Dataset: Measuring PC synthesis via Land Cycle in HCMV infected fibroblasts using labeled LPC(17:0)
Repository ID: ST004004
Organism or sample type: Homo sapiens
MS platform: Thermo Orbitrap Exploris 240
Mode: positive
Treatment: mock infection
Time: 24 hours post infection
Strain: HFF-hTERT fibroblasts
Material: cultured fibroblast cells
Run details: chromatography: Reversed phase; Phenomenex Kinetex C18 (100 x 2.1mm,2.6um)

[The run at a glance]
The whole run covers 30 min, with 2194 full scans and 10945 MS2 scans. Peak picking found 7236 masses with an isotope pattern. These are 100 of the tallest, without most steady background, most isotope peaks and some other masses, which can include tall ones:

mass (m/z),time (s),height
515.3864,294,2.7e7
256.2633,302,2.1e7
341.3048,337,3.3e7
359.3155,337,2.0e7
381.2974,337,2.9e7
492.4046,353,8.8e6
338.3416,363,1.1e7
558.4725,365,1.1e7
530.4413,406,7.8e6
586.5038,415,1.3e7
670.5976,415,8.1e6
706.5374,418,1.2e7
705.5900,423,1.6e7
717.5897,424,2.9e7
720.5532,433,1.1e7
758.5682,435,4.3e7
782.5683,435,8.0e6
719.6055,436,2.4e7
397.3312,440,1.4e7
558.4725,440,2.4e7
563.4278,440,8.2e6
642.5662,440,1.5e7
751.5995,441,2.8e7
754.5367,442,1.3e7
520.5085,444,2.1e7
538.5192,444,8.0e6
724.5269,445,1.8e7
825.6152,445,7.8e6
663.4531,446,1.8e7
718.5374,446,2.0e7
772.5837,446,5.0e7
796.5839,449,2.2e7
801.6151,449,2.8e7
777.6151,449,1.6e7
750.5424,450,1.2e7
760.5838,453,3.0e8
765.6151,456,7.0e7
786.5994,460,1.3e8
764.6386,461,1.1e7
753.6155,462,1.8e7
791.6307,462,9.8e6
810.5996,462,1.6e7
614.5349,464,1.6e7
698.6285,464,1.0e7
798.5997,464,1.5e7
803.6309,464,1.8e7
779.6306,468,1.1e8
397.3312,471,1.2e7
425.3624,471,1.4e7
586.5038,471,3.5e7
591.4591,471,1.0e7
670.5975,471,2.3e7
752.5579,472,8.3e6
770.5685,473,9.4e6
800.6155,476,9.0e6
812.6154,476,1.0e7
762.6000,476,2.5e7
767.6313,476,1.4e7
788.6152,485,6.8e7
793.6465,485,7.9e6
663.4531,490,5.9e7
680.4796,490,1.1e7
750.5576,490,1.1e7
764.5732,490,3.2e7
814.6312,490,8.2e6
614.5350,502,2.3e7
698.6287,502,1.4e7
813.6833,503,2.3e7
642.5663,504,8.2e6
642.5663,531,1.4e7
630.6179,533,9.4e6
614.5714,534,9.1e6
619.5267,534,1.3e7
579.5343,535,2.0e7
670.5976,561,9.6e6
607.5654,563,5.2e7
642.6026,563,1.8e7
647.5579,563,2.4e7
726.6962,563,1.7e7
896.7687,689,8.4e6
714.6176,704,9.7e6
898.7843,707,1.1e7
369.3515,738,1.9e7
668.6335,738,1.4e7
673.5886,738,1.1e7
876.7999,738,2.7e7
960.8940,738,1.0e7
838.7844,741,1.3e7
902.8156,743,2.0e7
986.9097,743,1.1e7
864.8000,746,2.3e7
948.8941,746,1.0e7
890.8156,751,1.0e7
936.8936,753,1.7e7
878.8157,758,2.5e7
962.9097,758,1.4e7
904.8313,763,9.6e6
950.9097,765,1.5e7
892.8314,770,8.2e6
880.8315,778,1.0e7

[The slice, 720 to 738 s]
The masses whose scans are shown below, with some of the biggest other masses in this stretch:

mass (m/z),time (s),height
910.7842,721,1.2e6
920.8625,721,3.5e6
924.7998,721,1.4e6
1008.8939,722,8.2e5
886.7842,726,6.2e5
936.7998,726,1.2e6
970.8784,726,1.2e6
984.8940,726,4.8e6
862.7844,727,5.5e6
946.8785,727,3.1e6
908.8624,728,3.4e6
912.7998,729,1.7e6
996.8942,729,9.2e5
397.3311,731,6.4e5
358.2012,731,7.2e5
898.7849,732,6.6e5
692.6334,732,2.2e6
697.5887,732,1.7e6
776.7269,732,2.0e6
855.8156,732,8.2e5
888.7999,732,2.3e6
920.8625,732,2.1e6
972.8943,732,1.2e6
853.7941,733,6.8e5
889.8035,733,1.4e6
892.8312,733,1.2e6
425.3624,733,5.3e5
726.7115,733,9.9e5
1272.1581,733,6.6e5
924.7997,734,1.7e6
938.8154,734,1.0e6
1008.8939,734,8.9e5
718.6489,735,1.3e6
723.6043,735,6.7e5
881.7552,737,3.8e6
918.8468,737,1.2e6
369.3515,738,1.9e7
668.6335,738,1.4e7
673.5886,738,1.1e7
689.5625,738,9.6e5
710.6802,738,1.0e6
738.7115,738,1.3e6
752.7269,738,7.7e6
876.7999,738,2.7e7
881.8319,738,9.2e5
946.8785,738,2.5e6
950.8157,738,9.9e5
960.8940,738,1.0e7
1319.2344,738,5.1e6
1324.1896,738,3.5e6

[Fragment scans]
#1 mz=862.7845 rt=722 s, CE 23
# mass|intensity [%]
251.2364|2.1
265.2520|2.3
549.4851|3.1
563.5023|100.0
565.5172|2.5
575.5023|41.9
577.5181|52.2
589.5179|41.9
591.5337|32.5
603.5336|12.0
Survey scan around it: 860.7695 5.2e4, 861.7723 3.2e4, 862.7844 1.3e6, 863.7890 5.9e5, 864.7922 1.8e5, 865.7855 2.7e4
Level 3: TG 51:2 | C54H100O6 | [M+NH4]+.
Assigned peaks: 563.5023 = C36H67O4+ | 575.5023 = C37H67O4+ | 577.5181 = C37H69O4+ | 589.5179 = C38H69O4+ | 591.5337 = C38H71O4+ | 603.5336 = C39H71O4+

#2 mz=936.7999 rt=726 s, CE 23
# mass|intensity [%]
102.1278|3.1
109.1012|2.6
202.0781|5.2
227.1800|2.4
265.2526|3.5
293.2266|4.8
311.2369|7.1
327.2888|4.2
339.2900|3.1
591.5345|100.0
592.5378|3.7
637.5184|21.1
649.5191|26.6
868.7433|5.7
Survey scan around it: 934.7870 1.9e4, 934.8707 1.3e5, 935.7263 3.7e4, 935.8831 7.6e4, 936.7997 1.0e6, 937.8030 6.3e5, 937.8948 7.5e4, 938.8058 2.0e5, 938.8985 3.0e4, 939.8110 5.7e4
Lipid: TG 57:7 (C60H102O6, [M+NH4]+).
Assigned peaks: 293.2266 = C22H29+ | 311.2369 = C22H31O+ | 327.2888 = C20H39O3+ | 591.5345 = C38H71O4+ | 637.5184 = C42H69O4+ | 649.5191 = C43H69O4+

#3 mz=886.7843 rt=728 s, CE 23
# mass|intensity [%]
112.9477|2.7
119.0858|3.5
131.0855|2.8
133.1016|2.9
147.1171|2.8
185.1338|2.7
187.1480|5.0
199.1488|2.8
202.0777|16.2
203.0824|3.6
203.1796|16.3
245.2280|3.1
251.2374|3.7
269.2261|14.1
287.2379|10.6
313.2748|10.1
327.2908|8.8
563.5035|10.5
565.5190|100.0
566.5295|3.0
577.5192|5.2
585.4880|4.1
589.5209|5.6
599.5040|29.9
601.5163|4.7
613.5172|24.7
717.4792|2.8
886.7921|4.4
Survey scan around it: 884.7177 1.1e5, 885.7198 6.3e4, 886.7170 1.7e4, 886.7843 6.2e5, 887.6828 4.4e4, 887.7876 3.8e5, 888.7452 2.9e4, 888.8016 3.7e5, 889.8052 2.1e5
triacylglycerol; TG 53:4; C56H100O6; [M+NH4]+.
Assigned peaks: 187.1480 = C14H19+ | 202.0777 = C16H10+• | 203.1796 = C15H23+ | 269.2261 = C20H29+ | 563.5035 = C36H67O4+ | 565.5190 = C36H69O4+ | 577.5192 = C37H69O4+ | 585.4880 = C38H65O4+ | 599.5040 = C39H67O4+ | 613.5172 = C40H69O4+ | 886.7921 = C56H104NO6+ (precursor)

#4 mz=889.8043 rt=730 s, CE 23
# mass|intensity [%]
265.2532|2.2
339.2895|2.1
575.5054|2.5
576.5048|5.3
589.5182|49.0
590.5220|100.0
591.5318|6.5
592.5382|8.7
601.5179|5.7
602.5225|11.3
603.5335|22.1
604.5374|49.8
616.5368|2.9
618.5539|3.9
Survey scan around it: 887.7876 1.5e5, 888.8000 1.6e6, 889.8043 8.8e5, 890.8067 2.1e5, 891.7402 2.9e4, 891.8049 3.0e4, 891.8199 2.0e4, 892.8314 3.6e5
Composition C56H106NO6+; not identified further. The selected precursor is its M+1 isotope peak.

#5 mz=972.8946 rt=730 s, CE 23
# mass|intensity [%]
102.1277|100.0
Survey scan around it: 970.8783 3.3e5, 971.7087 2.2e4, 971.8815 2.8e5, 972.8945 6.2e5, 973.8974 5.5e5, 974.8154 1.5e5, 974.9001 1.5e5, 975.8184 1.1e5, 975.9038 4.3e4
Best ion formula, uncertain: C62H118NO6+. Class: Glycerolipids.

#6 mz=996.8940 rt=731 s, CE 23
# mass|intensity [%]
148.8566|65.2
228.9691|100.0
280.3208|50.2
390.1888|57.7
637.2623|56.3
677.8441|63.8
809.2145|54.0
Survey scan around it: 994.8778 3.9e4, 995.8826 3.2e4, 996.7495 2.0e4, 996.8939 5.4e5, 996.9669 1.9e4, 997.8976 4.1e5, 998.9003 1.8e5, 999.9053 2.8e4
Best ion formula, uncertain: C64H118NO6+. Some main peaks are unassigned, so the spectrum may be mixed.

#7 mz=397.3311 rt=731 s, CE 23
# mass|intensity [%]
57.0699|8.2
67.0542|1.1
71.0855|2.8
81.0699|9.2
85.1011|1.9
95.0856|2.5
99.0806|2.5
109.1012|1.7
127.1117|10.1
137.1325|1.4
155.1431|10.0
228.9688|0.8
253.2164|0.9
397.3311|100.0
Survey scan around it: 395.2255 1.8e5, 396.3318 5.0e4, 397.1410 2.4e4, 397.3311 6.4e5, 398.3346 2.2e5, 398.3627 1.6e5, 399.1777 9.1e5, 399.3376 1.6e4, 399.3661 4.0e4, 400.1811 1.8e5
Composition C24H45O4+; not identified further. Class: Fatty Acyls. May be an in-source fragment.
Assigned peaks: 57.0699 = C4H9+ | 67.0542 = C5H7+ | 71.0855 = C5H11+ | 81.0699 = C6H9+ | 85.1011 = C6H13+ | 95.0856 = C7H11+ | 99.0806 = C6H11O+ | 109.1012 = C8H13+ | 127.1117 = C8H15O+ | 137.1325 = C10H17+ | 155.1431 = C10H19O+ | 253.2164 = C16H29O2+ | 397.3311 = C24H45O4+ (precursor)

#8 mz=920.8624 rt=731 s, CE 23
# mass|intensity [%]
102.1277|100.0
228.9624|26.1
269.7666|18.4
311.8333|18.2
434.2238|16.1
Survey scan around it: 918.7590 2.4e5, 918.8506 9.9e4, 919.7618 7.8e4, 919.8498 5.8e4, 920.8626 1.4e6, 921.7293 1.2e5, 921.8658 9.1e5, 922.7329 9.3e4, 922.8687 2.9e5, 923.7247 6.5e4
Composition C58H114NO6+; not identified further. Class: Glycerolipids.

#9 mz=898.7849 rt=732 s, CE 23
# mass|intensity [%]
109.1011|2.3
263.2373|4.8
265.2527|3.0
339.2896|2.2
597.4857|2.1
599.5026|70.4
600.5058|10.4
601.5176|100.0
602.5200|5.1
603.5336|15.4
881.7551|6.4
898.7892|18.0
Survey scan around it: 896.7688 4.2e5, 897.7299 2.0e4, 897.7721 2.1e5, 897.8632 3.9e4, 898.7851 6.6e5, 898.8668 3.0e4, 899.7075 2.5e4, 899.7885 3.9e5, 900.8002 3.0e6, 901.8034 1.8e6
Lipid: TG 54:5 (C57H100O6, [M+NH4]+). Only the total of carbons and double bonds is known.
Assigned peaks: 263.2373 = C18H31O+ | 599.5026 = C39H67O4+ | 601.5176 = C39H69O4+ | 603.5336 = C39H71O4+ | 898.7892 = C57H104NO6+ (precursor)

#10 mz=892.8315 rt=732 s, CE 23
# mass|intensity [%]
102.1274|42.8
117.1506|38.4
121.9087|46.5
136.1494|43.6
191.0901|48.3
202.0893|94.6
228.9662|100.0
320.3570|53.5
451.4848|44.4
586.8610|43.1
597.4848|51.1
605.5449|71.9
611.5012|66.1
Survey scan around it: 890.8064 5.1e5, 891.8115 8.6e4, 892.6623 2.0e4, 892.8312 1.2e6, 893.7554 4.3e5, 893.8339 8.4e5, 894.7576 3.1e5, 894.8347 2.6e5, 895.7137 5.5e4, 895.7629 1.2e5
Best ion formula, uncertain: C56H110NO6+. Some main peaks are unassigned, so the spectrum may be mixed.

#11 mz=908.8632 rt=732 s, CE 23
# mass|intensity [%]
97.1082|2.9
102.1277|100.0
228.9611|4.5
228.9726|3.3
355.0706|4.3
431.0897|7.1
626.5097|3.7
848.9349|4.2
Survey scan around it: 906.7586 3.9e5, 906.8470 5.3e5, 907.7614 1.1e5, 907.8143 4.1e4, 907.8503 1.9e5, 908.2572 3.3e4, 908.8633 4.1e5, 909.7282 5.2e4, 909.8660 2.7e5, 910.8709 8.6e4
Composition C57H114NO6+; not identified further.

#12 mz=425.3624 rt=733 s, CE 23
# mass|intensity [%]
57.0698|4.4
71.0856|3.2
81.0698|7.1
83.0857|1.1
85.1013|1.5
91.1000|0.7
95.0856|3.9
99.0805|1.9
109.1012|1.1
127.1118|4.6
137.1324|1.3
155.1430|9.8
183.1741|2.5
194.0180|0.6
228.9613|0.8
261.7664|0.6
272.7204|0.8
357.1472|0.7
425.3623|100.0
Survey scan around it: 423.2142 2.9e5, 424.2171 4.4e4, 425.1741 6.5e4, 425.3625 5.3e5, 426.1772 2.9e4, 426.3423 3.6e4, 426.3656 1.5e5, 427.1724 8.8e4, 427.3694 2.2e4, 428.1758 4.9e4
Composition C26H49O4+; not identified further.
Assigned peaks: 57.0698 = C4H9+ | 71.0856 = C5H11+ | 81.0698 = C6H9+ | 83.0857 = C6H11+ | 85.1013 = C6H13+ | 95.0856 = C7H11+ | 99.0805 = C6H11O+ | 109.1012 = C8H13+ | 127.1118 = C8H15O+ | 137.1324 = C10H17+ | 155.1430 = C10H19O+ | 183.1741 = C12H23O+ | 425.3623 = C26H49O4+ (precursor)

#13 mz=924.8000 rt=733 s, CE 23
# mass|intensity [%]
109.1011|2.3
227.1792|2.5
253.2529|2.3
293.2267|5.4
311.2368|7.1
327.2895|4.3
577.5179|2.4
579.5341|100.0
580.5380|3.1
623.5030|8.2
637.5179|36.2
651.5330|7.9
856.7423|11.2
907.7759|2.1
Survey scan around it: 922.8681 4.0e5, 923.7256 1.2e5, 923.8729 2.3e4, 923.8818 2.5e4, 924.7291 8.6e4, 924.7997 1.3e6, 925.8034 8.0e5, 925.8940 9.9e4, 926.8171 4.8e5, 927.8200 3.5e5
Lipid: TG 56:6 (C59H102O6, [M+NH4]+). Only the total of carbons and double bonds is known.
Assigned peaks: 293.2267 = C22H29+ | 311.2368 = C22H31O+ | 327.2895 = C20H39O3+ | 579.5341 = C37H71O4+ | 623.5030 = C41H67O4+ | 637.5179 = C42H69O4+ | 651.5330 = C43H71O4+

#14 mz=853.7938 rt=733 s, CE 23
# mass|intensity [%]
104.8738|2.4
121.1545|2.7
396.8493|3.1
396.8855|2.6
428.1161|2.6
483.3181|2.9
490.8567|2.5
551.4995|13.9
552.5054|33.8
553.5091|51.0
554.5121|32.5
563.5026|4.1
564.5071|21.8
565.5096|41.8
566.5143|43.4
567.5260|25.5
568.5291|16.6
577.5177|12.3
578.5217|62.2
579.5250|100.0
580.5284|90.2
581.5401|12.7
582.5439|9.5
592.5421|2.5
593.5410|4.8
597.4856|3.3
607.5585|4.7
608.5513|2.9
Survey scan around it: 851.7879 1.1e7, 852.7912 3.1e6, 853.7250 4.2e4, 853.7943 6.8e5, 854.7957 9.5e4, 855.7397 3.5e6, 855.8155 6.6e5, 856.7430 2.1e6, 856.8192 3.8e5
Best ion formula, uncertain: C52H105N2O6+. Another ion of the same compound would help confirm this.

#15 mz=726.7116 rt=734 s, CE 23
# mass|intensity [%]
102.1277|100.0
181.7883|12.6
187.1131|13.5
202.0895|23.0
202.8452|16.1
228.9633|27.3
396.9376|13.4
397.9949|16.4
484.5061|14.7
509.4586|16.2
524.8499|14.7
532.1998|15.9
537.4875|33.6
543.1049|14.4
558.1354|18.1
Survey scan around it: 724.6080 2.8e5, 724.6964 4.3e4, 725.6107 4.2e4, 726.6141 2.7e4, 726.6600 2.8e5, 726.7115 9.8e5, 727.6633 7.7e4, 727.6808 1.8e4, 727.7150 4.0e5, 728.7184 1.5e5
Best ion formula, uncertain: C49H92NO2+.

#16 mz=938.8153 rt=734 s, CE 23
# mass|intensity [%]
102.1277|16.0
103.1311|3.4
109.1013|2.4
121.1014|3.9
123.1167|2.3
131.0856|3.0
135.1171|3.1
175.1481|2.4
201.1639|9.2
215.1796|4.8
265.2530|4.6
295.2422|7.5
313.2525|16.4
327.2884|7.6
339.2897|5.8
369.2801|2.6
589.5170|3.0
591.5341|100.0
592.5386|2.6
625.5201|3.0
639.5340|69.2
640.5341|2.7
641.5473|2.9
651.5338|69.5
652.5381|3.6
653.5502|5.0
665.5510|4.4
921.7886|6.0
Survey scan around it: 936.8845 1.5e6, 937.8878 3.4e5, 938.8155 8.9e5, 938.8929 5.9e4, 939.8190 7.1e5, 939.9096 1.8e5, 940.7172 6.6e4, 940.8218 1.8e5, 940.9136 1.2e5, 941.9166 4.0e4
Composition C60H108NO6+; not identified further. Class: Glycerolipids.
Assigned peaks: 201.1639 = C15H21+ | 215.1796 = C16H23+ | 265.2530 = C18H33O+ | 295.2422 = C22H31+ | 313.2525 = C22H33O+ | 327.2884 = C20H39O3+ | 339.2897 = C21H39O3+ | 591.5341 = C38H71O4+ | 639.5340 = C42H71O4+ | 651.5338 = C43H71O4+ | 653.5502 = C43H73O4+ | 665.5510 = C44H73O4+ | 921.7886 = C60H105O6+

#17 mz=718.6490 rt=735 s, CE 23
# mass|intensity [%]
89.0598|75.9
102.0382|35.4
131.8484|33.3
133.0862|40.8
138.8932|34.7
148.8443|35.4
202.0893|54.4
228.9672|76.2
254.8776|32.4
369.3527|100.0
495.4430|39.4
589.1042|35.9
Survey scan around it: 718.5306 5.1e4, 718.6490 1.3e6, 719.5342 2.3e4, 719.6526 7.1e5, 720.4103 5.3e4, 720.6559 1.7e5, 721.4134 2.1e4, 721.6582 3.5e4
Best ion formula, uncertain: C49H84NO2+. Some main peaks are unassigned, so the spectrum may be mixed.

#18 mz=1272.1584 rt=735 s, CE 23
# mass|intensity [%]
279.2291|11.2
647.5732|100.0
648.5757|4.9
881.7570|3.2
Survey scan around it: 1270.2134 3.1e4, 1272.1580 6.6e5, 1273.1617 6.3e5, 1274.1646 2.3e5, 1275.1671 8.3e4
Best ion formula, uncertain: C86H152NaO4+. Some main peaks are unassigned, so the spectrum may be mixed.

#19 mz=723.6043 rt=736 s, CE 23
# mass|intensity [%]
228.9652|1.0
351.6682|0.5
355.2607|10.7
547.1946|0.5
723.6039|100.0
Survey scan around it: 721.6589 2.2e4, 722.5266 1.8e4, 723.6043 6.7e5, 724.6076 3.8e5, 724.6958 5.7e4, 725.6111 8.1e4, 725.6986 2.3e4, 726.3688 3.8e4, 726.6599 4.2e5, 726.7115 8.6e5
A weak lead: CE 22:4, C49H80O2, [M+Na]+. Another ion of the same compound would help confirm this.
Assigned peaks: 355.2607 = C22H36NaO2+ | 723.6039 = C49H80NaO2+ (precursor)

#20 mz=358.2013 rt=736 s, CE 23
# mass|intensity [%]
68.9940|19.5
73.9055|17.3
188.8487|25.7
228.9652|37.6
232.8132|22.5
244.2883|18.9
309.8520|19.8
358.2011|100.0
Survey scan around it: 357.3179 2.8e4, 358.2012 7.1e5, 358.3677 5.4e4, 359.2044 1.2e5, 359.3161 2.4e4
Best ion formula, uncertain: C21H28NO4+. This scan alone may not settle the call.

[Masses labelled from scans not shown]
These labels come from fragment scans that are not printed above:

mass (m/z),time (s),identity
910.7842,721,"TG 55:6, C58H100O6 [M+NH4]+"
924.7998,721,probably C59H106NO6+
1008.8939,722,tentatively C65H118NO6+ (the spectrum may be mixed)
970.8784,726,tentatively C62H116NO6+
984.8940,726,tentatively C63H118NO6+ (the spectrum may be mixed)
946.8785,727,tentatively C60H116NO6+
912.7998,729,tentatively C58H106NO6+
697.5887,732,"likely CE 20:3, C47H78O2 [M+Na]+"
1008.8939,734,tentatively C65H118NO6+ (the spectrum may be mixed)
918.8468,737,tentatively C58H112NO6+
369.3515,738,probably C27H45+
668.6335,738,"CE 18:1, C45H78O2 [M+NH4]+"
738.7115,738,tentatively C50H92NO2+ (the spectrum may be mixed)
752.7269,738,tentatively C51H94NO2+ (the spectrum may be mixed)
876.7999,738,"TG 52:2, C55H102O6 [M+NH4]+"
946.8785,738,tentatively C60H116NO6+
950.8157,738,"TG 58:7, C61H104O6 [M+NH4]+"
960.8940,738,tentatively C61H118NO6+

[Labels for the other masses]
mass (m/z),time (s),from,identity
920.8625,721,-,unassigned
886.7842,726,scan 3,"TG 53:4, C56H100O6 [M+NH4]+"
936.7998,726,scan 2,"TG 57:7, C60H102O6 [M+NH4]+"
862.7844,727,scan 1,"TG 51:2, C54H100O6 [M+NH4]+"
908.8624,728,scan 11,C57H114NO6+
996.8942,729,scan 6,tentatively C64H118NO6+ (the spectrum may be mixed)
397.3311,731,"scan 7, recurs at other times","C24H45O4+ (perhaps background, or a peak's tail)"
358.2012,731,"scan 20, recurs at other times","tentatively C21H28NO4+ (perhaps background, or a peak's tail)"
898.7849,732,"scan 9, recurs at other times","TG 54:5, C57H100O6 [M+NH4]+ (perhaps background, or a peak's tail)"
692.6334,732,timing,probably [M+NH4]+ of the molecule that gives 697.5887 (likely CE 20:3)
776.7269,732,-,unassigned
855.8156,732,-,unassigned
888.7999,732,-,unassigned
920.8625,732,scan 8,C58H114NO6+
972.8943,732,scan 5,tentatively C62H118NO6+
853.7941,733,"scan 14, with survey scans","probably an isotope peak of 850.7844, and not the ion that its scan alone suggests"
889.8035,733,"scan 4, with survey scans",probably an isotope peak of 888.7999
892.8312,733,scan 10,tentatively C56H110NO6+ (the spectrum may be mixed)
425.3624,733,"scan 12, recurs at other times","C26H49O4+ (perhaps background, or a peak's tail)"
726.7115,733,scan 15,tentatively C49H92NO2+
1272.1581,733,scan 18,tentatively C86H152NaO4+ (the spectrum may be mixed)
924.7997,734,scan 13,"TG 56:6, C59H102O6 [M+NH4]+"
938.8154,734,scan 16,C60H108NO6+
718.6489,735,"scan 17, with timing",probably [M+NH4]+ of the molecule that gives 723.6043 (tentatively CE 22:4)
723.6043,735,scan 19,"tentatively CE 22:4, C49H80O2 [M+Na]+"
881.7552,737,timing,probably [M+Na]+ of the molecule that gives 876.7999 (TG 52:2)
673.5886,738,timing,probably [M+Na]+ of the molecule that gives 668.6335 (CE 18:1)
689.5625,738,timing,probably [M+K]+ of the molecule that gives 668.6335 (CE 18:1)
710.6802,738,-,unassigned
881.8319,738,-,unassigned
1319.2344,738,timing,probably [2M+NH4]+ of the molecule that gives 668.6335 (CE 18:1)
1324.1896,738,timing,probably [2M+Na]+ of the molecule that gives 668.6335 (CE 18:1)

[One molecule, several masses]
- At 732 s, 2 masses probably come from one molecule, likely CE 20:3 (C47H78O2): 697.5887 [M+Na]+ and 692.6334 [M+NH4]+.
- At 735 s, 2 masses probably come from one molecule, tentatively CE 22:4 (C49H80O2): 723.6043 [M+Na]+ and 718.6489 [M+NH4]+.
- At 738 s, 2 masses probably come from one molecule, TG 52:2 (C55H102O6): 876.7999 [M+NH4]+ and 881.7552 [M+Na]+.
- At 738 s, 5 masses probably come from one molecule, CE 18:1 (C45H78O2): 668.6335 [M+NH4]+, 673.5886 [M+Na]+, 689.5625 [M+K]+, 1324.1896 [2M+Na]+ and 1319.2344 [2M+NH4]+.